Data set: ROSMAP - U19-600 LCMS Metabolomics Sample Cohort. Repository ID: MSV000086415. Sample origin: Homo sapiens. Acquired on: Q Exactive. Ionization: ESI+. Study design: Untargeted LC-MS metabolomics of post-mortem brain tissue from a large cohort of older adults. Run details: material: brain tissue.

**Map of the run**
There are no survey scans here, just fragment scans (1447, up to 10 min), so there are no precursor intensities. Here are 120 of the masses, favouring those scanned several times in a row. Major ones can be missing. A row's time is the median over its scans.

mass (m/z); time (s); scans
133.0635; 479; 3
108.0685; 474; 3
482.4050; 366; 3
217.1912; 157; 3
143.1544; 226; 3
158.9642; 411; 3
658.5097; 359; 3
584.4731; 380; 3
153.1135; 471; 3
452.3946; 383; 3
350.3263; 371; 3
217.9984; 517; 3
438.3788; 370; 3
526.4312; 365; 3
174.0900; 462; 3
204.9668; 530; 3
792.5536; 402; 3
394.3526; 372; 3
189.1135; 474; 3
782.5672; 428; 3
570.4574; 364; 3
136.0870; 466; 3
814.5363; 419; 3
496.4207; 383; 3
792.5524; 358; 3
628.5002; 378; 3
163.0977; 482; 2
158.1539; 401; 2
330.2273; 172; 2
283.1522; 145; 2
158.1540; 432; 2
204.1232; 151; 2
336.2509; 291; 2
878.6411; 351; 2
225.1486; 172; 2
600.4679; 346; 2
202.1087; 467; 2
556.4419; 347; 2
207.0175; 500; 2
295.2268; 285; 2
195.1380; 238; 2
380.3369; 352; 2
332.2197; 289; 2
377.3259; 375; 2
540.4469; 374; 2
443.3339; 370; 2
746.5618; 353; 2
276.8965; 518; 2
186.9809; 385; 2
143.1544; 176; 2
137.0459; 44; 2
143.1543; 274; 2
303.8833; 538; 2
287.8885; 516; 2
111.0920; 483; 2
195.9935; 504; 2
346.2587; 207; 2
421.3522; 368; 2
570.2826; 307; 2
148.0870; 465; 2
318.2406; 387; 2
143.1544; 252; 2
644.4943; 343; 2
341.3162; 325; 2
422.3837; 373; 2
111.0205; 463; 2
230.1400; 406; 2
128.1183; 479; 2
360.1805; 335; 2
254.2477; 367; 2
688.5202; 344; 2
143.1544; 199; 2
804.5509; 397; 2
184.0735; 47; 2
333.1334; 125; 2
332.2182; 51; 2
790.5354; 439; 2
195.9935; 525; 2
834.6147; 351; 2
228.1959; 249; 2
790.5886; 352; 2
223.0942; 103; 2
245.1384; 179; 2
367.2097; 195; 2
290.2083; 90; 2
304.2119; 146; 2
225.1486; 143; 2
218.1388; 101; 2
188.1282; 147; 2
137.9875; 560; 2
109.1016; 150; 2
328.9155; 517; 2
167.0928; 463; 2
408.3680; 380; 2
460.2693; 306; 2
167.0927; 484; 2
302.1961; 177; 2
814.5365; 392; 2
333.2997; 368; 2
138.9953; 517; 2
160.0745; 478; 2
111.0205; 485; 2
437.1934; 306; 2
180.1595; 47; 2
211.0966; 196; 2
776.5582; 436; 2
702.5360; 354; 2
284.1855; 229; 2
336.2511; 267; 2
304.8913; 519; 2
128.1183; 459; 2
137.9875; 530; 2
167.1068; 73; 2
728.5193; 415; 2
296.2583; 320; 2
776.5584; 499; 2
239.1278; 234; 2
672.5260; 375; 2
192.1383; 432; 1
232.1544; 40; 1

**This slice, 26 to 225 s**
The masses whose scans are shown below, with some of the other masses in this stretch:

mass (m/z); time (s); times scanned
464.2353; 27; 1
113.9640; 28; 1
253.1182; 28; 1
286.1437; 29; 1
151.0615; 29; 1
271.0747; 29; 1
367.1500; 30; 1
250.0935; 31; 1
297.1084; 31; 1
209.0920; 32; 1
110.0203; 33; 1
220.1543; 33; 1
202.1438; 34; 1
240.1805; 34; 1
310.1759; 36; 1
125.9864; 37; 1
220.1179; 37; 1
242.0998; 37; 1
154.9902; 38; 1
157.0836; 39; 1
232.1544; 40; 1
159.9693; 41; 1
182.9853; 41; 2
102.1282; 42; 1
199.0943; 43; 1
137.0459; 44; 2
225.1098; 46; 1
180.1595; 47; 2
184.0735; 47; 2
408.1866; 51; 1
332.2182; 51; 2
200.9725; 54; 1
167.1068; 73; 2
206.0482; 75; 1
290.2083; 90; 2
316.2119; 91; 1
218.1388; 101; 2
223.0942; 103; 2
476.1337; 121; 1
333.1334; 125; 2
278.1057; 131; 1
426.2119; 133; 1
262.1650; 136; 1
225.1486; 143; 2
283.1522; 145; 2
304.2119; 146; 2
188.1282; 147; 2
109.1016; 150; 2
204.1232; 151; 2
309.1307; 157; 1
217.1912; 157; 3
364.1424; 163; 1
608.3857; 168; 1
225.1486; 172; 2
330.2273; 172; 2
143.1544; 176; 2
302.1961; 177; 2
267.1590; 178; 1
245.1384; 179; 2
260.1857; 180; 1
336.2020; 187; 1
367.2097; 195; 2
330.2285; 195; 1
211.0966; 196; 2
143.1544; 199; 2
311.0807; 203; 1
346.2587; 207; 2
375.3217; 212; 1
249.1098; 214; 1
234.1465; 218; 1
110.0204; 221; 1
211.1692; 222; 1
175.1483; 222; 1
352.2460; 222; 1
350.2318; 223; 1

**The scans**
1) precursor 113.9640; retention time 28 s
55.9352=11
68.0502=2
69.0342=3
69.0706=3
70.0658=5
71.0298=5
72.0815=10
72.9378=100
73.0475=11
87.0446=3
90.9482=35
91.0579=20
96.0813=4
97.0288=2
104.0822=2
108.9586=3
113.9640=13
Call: Likely iron adduct ion: FeC2H4NO+.

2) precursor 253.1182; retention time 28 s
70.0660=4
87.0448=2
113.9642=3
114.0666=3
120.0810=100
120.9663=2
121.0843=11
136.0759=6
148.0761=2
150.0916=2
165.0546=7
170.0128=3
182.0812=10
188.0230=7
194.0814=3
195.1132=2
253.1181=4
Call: Likely formula C12H16N2O4 ([M+H]+, ion C12H17N2O4+). Likely class: Carboxylic acids and derivatives.
Assigned peaks:
120.0810 C8H10N+
136.0759 C8H10NO+
165.0546 C9H9O3+ loss of C3H8N2O
182.0812 C9H12NO3+ loss of C3H5NO
253.1181 precursor

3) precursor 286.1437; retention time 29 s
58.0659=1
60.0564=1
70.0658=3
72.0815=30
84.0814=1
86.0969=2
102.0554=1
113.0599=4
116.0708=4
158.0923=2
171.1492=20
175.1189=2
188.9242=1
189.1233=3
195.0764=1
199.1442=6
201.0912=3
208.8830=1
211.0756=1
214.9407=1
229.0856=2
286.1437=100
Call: Best ion formula, uncertain: C17H20NO3+.
Assigned peaks:
70.0658 C4H8N+
72.0815 C4H10N+
86.0969 C5H12N+
102.0554 C4H8NO2+
113.0599 C6H9O2+
116.0708 C5H10NO2+
201.0912 C13H13O2+ loss of C4H7NO
229.0856 C14H13O3+ loss of C3H7N
286.1437 precursor

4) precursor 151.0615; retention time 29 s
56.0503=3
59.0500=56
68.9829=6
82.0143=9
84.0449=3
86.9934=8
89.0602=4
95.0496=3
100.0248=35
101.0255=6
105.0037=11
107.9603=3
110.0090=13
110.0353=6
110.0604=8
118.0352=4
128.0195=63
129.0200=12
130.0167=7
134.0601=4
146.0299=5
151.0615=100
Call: Best ion formula, uncertain: C6H7N4O+. The call may need more than this one scan.

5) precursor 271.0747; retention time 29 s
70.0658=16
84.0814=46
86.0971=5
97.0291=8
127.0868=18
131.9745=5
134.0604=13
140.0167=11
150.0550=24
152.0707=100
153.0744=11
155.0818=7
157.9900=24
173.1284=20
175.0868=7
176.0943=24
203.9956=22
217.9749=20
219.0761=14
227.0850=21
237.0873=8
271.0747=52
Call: Likely formula C11H14N2O4S ([M+H]+, ion C11H15N2O4S+).
Assigned peaks:
70.0658 C4H8N+
84.0814 C5H10N+
86.0971 C5H12N+
97.0291 C5H5O2+
127.0868 C6H11N2O+
131.9745 C3H2NO3S+
134.0604 C8H8NO+
140.0167 C6H6NOS+
150.0550 C8H8NO2+
152.0707 C8H10NO2+
155.0818 C7H11N2O2+
157.9900 C5H4NO3S+
175.0868 C10H11N2O+ loss of CH4O3S
176.0943 C10H12N2O+•
219.0761 C11H11N2O3+
227.0850 C10H15N2O2S+ loss of CO2
237.0873 C11H13N2O4+ loss of H2S
271.0747 precursor
Candidates for C11H14N2O4S [M+H]+, with the chance of each:
Cc1ncc(CO)c(C2NC(C(=O)O)CS2)c1O (0.23)
Cc1ncc(CO)c(C=NC(CS)C(=O)O)c1O (in silico) (0.04)
not listed (0.73)

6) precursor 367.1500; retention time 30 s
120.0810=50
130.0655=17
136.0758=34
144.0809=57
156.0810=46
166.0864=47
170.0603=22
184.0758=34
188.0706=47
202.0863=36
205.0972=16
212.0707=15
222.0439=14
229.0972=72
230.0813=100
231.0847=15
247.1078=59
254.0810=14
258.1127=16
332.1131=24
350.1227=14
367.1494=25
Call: Precursor loses H2O + NH3 to 332.1131, C6H10O5 to 205.0972. Formula candidates: C17H23N2O7+, score 0.87. If right, neutral C17H22N2O7, [M+H]+. Under C17H23N2O7+: fragment formulas: 332.1131 C17H18NO6+, 258.1127 C15H16NO3+, 254.0810 C15H12NO3+, 247.1078 C13H15N2O3+, 230.0813 C13H12NO3+, 229.0972 C13H13N2O2+, 205.0972 C11H13N2O2+, 202.0863 C12H12NO2+, 188.0706 C11H10NO2+, 184.0758 C12H10NO+, 170.0603 C11H8NO+, 166.0864 C9H12NO2+, 156.0810 C11H10N+, 144.0809 C10H10N+, 136.0758 C8H10NO+, 130.0655 C9H8N+, 120.0810 C8H10N+. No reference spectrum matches.

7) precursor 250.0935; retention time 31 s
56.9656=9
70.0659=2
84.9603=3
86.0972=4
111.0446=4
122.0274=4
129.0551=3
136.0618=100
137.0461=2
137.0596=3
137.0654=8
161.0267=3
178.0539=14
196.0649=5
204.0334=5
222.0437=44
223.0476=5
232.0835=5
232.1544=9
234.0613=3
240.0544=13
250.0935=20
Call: Ion formula C10H12N5O3+; adduct and structure open. This scan alone may not settle the call.
Assigned peaks:
136.0618 C5H6N5+
232.0835 C10H10N5O2+ loss of H2O
250.0935 precursor

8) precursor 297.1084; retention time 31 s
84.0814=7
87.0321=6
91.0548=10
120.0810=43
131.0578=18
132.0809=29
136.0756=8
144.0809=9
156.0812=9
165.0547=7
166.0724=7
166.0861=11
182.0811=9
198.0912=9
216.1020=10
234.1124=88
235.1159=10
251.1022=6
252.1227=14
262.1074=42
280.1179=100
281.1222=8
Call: Ion formula C13H17N2O6+; adduct and structure open.

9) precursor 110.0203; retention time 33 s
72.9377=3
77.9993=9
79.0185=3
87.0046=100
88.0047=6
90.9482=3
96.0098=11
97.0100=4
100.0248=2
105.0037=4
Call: Likely inorganic or metal-containing ion.

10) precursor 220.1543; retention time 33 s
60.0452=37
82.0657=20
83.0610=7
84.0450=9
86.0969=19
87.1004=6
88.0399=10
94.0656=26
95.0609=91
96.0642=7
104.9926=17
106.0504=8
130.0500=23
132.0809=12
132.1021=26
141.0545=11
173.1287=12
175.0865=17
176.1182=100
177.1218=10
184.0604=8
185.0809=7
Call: Best ion formula, uncertain: C10H22NO4+. This scan alone may not settle the call. Some main peaks are unassigned, so the spectrum may be mixed.

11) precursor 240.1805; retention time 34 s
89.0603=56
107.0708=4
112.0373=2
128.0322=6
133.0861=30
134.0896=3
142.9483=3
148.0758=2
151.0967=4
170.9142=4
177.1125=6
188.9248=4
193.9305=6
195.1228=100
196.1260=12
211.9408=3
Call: [M+NH4]+ of C10H22O5, probably 3,6,9,12-Tetraoxatetradecan-1-ol, CCOCCOCCOCCOCCO. Likely class: Organooxygen compounds.
Assigned peaks:
89.0603 C4H9O2+
107.0708 C4H11O3+
177.1125 C8H17O4+
195.1228 C8H19O5+ loss of C2H7N
Candidates for C10H22O5 [M+NH4]+, with the chance of each:
3,6,9,12-Tetraoxatetradecan-1-ol, CCOCCOCCOCCOCCO (0.72)
not listed (0.28)

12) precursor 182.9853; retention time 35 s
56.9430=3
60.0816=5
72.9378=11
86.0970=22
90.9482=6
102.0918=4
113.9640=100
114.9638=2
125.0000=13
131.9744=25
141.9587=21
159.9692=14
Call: Likely inorganic or metal-containing ion.

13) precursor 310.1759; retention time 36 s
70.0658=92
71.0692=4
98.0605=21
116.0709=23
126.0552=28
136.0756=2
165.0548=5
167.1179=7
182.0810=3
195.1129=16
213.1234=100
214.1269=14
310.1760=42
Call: Likely Pro-Pro-Pro, O=C(O)C1CCCN1C(=O)C1CCCN1C(=O)C1CCCN1 or a close isomer (C15H23N3O4, [M+H]+). Likely class: Polypeptides.
Assigned peaks:
70.0658 C4H8N+
98.0605 C5H8NO+
116.0709 C5H10NO2+
126.0552 C6H8NO2+
165.0548 C9H9O3+
167.1179 C9H15N2O+
195.1129 C10H15N2O2+
213.1234 C10H17N2O3+ loss of C5H7NO
310.1760 precursor

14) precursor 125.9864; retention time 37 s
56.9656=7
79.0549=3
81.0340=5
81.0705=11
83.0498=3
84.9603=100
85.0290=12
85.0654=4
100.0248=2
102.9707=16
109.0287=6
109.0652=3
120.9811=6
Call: Likely calcium adduct ion: CaC3H4NO2+.

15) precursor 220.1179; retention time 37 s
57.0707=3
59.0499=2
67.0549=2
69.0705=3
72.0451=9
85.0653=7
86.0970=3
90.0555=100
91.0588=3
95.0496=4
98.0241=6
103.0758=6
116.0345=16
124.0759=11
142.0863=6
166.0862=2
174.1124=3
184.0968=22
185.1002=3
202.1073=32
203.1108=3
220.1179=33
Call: [M+H]+, C9H17NO5, CC(C)(CO)C(O)C(=O)NCCC(=O)O, pantothenic acid [level 2]. Class: Organooxygen compounds.
Assigned peaks:
57.0707 C4H9+
59.0499 C3H7O+
67.0549 C5H7+
69.0705 C5H9+
72.0451 C3H6NO+
85.0653 C5H9O+
86.0970 C5H12N+
90.0555 C3H8NO2+
95.0496 C6H7O+
98.0241 C4H4NO2+
103.0758 C5H11O2+
116.0345 C4H6NO3+
124.0759 C7H10NO+
142.0863 C7H12NO2+ loss of C2H6O3
166.0862 C9H12NO2+ loss of 3 H2O
174.1124 C8H16NO3+ loss of CH2O2
184.0968 C9H14NO3+ loss of 2 H2O
202.1073 C9H16NO4+ loss of H2O
220.1179 precursor

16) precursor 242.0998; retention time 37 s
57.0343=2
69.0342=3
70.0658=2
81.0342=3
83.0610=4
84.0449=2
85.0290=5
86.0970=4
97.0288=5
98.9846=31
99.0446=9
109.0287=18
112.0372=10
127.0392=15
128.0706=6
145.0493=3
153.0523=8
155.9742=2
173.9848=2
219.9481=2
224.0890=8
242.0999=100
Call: Appears at about the same time as scan 15, and the two masses fit one molecule, C9H17NO5, as [M+H]+ there and [M+Na]+ here. [M+Na]+ of C9H17NO5, probably pantothenic acid, CC(C)(CO)C(O)C(=O)NCCC(=O)O.
Assigned peaks:
57.0343 C3H5O+
69.0342 C4H5O+
70.0658 C4H8N+
81.0342 C5H5O+
84.0449 C4H6NO+
85.0290 C4H5O2+
86.0970 C5H12N+
97.0288 C5H5O2+
99.0446 C5H7O2+
109.0287 C6H5O2+
112.0372 C3H7NNaO2+
127.0392 C6H7O3+
128.0706 C6H10NO2+
145.0493 C6H9O4+ loss of C3H8NNaO
153.0523 C6H10NaO3+ loss of C3H7NO2
224.0890 C9H15NNaO4+ loss of H2O
242.0999 precursor
Candidates for C9H17NO5 [M+Na]+, with the chance of each:
pantothenic acid, CC(C)(CO)C(O)C(=O)NCCC(=O)O (0.80)
not listed (0.20)

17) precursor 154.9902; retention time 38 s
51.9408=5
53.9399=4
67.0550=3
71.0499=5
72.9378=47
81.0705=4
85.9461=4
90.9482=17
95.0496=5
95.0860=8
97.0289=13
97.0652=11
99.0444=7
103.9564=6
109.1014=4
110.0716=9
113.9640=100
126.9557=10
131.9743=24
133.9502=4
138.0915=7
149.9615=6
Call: Likely inorganic or metal-containing ion.

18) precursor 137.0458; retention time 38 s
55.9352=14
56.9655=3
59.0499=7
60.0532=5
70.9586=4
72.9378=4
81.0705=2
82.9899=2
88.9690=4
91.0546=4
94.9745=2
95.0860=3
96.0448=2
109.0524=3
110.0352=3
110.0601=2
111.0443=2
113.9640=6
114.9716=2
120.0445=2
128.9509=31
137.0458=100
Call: Best ion formula, uncertain: C5H5N4O+. This scan alone may not settle the call.

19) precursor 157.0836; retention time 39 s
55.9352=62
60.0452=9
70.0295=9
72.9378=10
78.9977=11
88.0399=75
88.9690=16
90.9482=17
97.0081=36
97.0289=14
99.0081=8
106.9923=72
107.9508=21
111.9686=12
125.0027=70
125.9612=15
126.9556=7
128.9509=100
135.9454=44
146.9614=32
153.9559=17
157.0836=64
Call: Ion formula C6H14NaO3+; adduct and structure open. This ion alone may not settle the call. Some main peaks are unassigned, so the spectrum may be mixed.

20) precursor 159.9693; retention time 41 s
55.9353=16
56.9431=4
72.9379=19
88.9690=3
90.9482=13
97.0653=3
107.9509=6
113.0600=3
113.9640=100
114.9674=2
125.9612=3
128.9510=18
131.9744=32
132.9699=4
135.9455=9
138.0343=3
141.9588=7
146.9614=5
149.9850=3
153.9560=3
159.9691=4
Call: Likely inorganic or metal-containing ion.

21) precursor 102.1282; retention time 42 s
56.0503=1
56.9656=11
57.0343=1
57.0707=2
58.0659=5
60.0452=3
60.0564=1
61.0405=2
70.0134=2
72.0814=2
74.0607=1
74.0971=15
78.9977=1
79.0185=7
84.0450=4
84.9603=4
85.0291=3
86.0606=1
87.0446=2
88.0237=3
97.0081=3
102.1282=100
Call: Tentatively Triethylamine, CCN(CC)CC (C6H15N, [M+H]+).

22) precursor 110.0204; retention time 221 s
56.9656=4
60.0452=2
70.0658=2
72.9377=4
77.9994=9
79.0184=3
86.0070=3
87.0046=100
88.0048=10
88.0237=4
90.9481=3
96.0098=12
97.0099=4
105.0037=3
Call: Likely inorganic or metal-containing ion. This scan alone may not settle the call.

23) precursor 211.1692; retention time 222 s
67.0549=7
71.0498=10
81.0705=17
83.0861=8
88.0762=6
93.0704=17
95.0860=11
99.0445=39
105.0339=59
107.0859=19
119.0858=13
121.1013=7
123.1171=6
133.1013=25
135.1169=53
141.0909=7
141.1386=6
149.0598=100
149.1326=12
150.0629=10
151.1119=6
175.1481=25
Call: Likely formula C13H22O2 ([M+H]+, ion C13H23O2+).
Assigned peaks:
67.0549 C5H7+
71.0498 C4H7O+
81.0705 C6H9+
83.0861 C6H11+
93.0704 C7H9+
95.0860 C7H11+
99.0445 C5H7O2+
107.0859 C8H11+
121.1013 C9H13+ loss of C4H10O2
123.1171 C9H15+ loss of C4H8O2
133.1013 C10H13+
135.1169 C10H15+ loss of C3H8O2
141.0909 C8H13O2+ loss of C5H10
149.1326 C11H17+ loss of C2H6O2
151.1119 C10H15O+ loss of C3H8O
175.1481 C13H19+ loss of 2 H2O

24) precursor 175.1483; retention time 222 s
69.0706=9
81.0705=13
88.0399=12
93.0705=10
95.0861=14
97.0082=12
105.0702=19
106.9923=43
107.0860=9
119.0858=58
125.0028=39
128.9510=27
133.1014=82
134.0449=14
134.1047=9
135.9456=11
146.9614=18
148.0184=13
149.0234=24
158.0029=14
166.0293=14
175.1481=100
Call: Ion formula C13H19+; adduct and structure open. This scan alone may not settle the call.

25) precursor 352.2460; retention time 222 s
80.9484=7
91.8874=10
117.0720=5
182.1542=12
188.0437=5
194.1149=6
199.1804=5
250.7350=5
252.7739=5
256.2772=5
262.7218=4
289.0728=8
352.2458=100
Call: Best ion formula, uncertain: C18H35NNaO4+. This ion alone may not settle the call.

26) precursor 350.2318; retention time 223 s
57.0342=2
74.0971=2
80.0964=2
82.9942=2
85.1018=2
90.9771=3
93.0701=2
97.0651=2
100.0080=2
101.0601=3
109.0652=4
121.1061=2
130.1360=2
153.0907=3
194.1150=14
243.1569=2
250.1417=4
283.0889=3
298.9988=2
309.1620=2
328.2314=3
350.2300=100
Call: Fragments with one fitting formula: 109.0652 C7H9O+, 101.0601 C5H9O2+, 97.0651 C6H9O+, 93.0701 C7H9+, 85.1018 C6H13+. Formula: undetermined. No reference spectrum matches.

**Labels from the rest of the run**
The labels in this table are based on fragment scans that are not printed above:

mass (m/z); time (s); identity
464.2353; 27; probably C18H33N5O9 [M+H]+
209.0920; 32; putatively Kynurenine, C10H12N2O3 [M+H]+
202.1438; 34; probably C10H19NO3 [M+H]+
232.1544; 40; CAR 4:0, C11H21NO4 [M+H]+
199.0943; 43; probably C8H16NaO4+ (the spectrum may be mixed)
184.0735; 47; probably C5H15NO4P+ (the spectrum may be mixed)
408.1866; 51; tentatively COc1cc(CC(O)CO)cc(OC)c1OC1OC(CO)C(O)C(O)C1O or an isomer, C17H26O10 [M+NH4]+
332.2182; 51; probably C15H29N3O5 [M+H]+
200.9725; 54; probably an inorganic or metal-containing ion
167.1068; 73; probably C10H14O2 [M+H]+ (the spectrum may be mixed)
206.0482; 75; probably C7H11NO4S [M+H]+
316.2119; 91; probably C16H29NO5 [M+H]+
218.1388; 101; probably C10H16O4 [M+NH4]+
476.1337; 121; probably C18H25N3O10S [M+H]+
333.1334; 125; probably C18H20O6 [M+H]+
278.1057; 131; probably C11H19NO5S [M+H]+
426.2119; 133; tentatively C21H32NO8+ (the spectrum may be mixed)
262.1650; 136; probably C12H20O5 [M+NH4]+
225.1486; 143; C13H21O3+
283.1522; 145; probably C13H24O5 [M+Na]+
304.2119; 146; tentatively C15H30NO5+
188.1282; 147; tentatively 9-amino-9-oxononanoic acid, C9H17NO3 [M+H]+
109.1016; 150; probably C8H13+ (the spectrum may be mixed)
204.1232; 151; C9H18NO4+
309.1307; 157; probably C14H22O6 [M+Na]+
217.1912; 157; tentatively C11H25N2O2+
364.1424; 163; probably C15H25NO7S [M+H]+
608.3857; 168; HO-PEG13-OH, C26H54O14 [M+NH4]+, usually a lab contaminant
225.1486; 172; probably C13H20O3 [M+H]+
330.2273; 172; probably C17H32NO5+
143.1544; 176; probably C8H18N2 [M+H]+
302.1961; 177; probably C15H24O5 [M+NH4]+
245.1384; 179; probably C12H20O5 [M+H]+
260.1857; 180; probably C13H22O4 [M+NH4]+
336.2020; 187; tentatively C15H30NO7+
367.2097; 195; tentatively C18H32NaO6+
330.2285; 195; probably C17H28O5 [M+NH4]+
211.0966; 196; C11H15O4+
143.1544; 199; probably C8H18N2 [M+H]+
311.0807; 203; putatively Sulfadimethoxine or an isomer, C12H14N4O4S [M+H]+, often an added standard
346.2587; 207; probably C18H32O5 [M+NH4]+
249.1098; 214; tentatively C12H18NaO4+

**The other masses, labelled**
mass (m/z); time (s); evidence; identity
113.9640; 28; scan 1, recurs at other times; probably an iron adduct ion (perhaps background, or a peak's tail)
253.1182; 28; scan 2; probably C12H16N2O4 [M+H]+
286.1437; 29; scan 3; tentatively C17H20NO3+
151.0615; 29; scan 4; tentatively C6H7N4O+
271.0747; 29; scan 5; probably C11H14N2O4S [M+H]+
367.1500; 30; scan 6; unknown
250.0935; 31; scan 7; probably C10H12N5O3+
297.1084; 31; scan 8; probably C13H17N2O6+
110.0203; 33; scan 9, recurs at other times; probably an inorganic or metal-containing ion (perhaps background, or a peak's tail)
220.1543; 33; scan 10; tentatively C10H22NO4+ (the spectrum may be mixed)
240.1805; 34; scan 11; likely 3,6,9,12-Tetraoxatetradecan-1-ol, C10H22O5 [M+NH4]+, usually a lab contaminant
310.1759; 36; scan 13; likely Pro-Pro-Pro or an isomer, C15H23N3O4 [M+H]+
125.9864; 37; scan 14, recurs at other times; probably a calcium adduct ion (perhaps background, or a peak's tail)
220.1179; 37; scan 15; putatively pantothenic acid, C9H17NO5 [M+H]+
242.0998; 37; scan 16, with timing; probably [M+Na]+ of the molecule that gives 220.1179 (putatively pantothenic acid)
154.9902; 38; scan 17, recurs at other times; probably an inorganic or metal-containing ion (perhaps background, or a peak's tail)
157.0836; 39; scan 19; probably C6H14NaO3+ (the spectrum may be mixed)
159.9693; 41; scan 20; probably an inorganic or metal-containing ion
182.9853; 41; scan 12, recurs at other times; probably an inorganic or metal-containing ion (perhaps background, or a peak's tail)
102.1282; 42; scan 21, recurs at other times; tentatively Triethylamine, C6H15N [M+H]+, usually a lab contaminant (perhaps background, or a peak's tail)
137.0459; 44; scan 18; tentatively C5H5N4O+
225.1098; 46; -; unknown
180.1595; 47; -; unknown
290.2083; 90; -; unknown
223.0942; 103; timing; probably [M+Na]+ of the molecule that gives 218.1388 (C10H16O4)
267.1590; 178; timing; probably [M+H-H2O]+ of the molecule that gives 302.1961 (C15H24O5)
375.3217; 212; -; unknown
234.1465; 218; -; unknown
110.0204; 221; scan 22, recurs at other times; probably an inorganic or metal-containing ion (perhaps background, or a peak's tail)
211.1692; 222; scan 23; probably C13H22O2 [M+H]+
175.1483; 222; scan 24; probably C13H19+
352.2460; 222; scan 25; tentatively C18H35NNaO4+
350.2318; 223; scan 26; unknown

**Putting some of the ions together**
- At 37 s, 2 masses probably come from one molecule, putatively pantothenic acid (C9H17NO5): 220.1179 [M+H]+ and 242.0998 [M+Na]+.
- At 101 s, 2 masses probably come from one molecule, C10H16O4: 218.1388 [M+NH4]+ and 223.0942 [M+Na]+.
- At 177 s, 2 masses probably come from one molecule, C15H24O5: 302.1961 [M+NH4]+ and 267.1590 [M+H-H2O]+.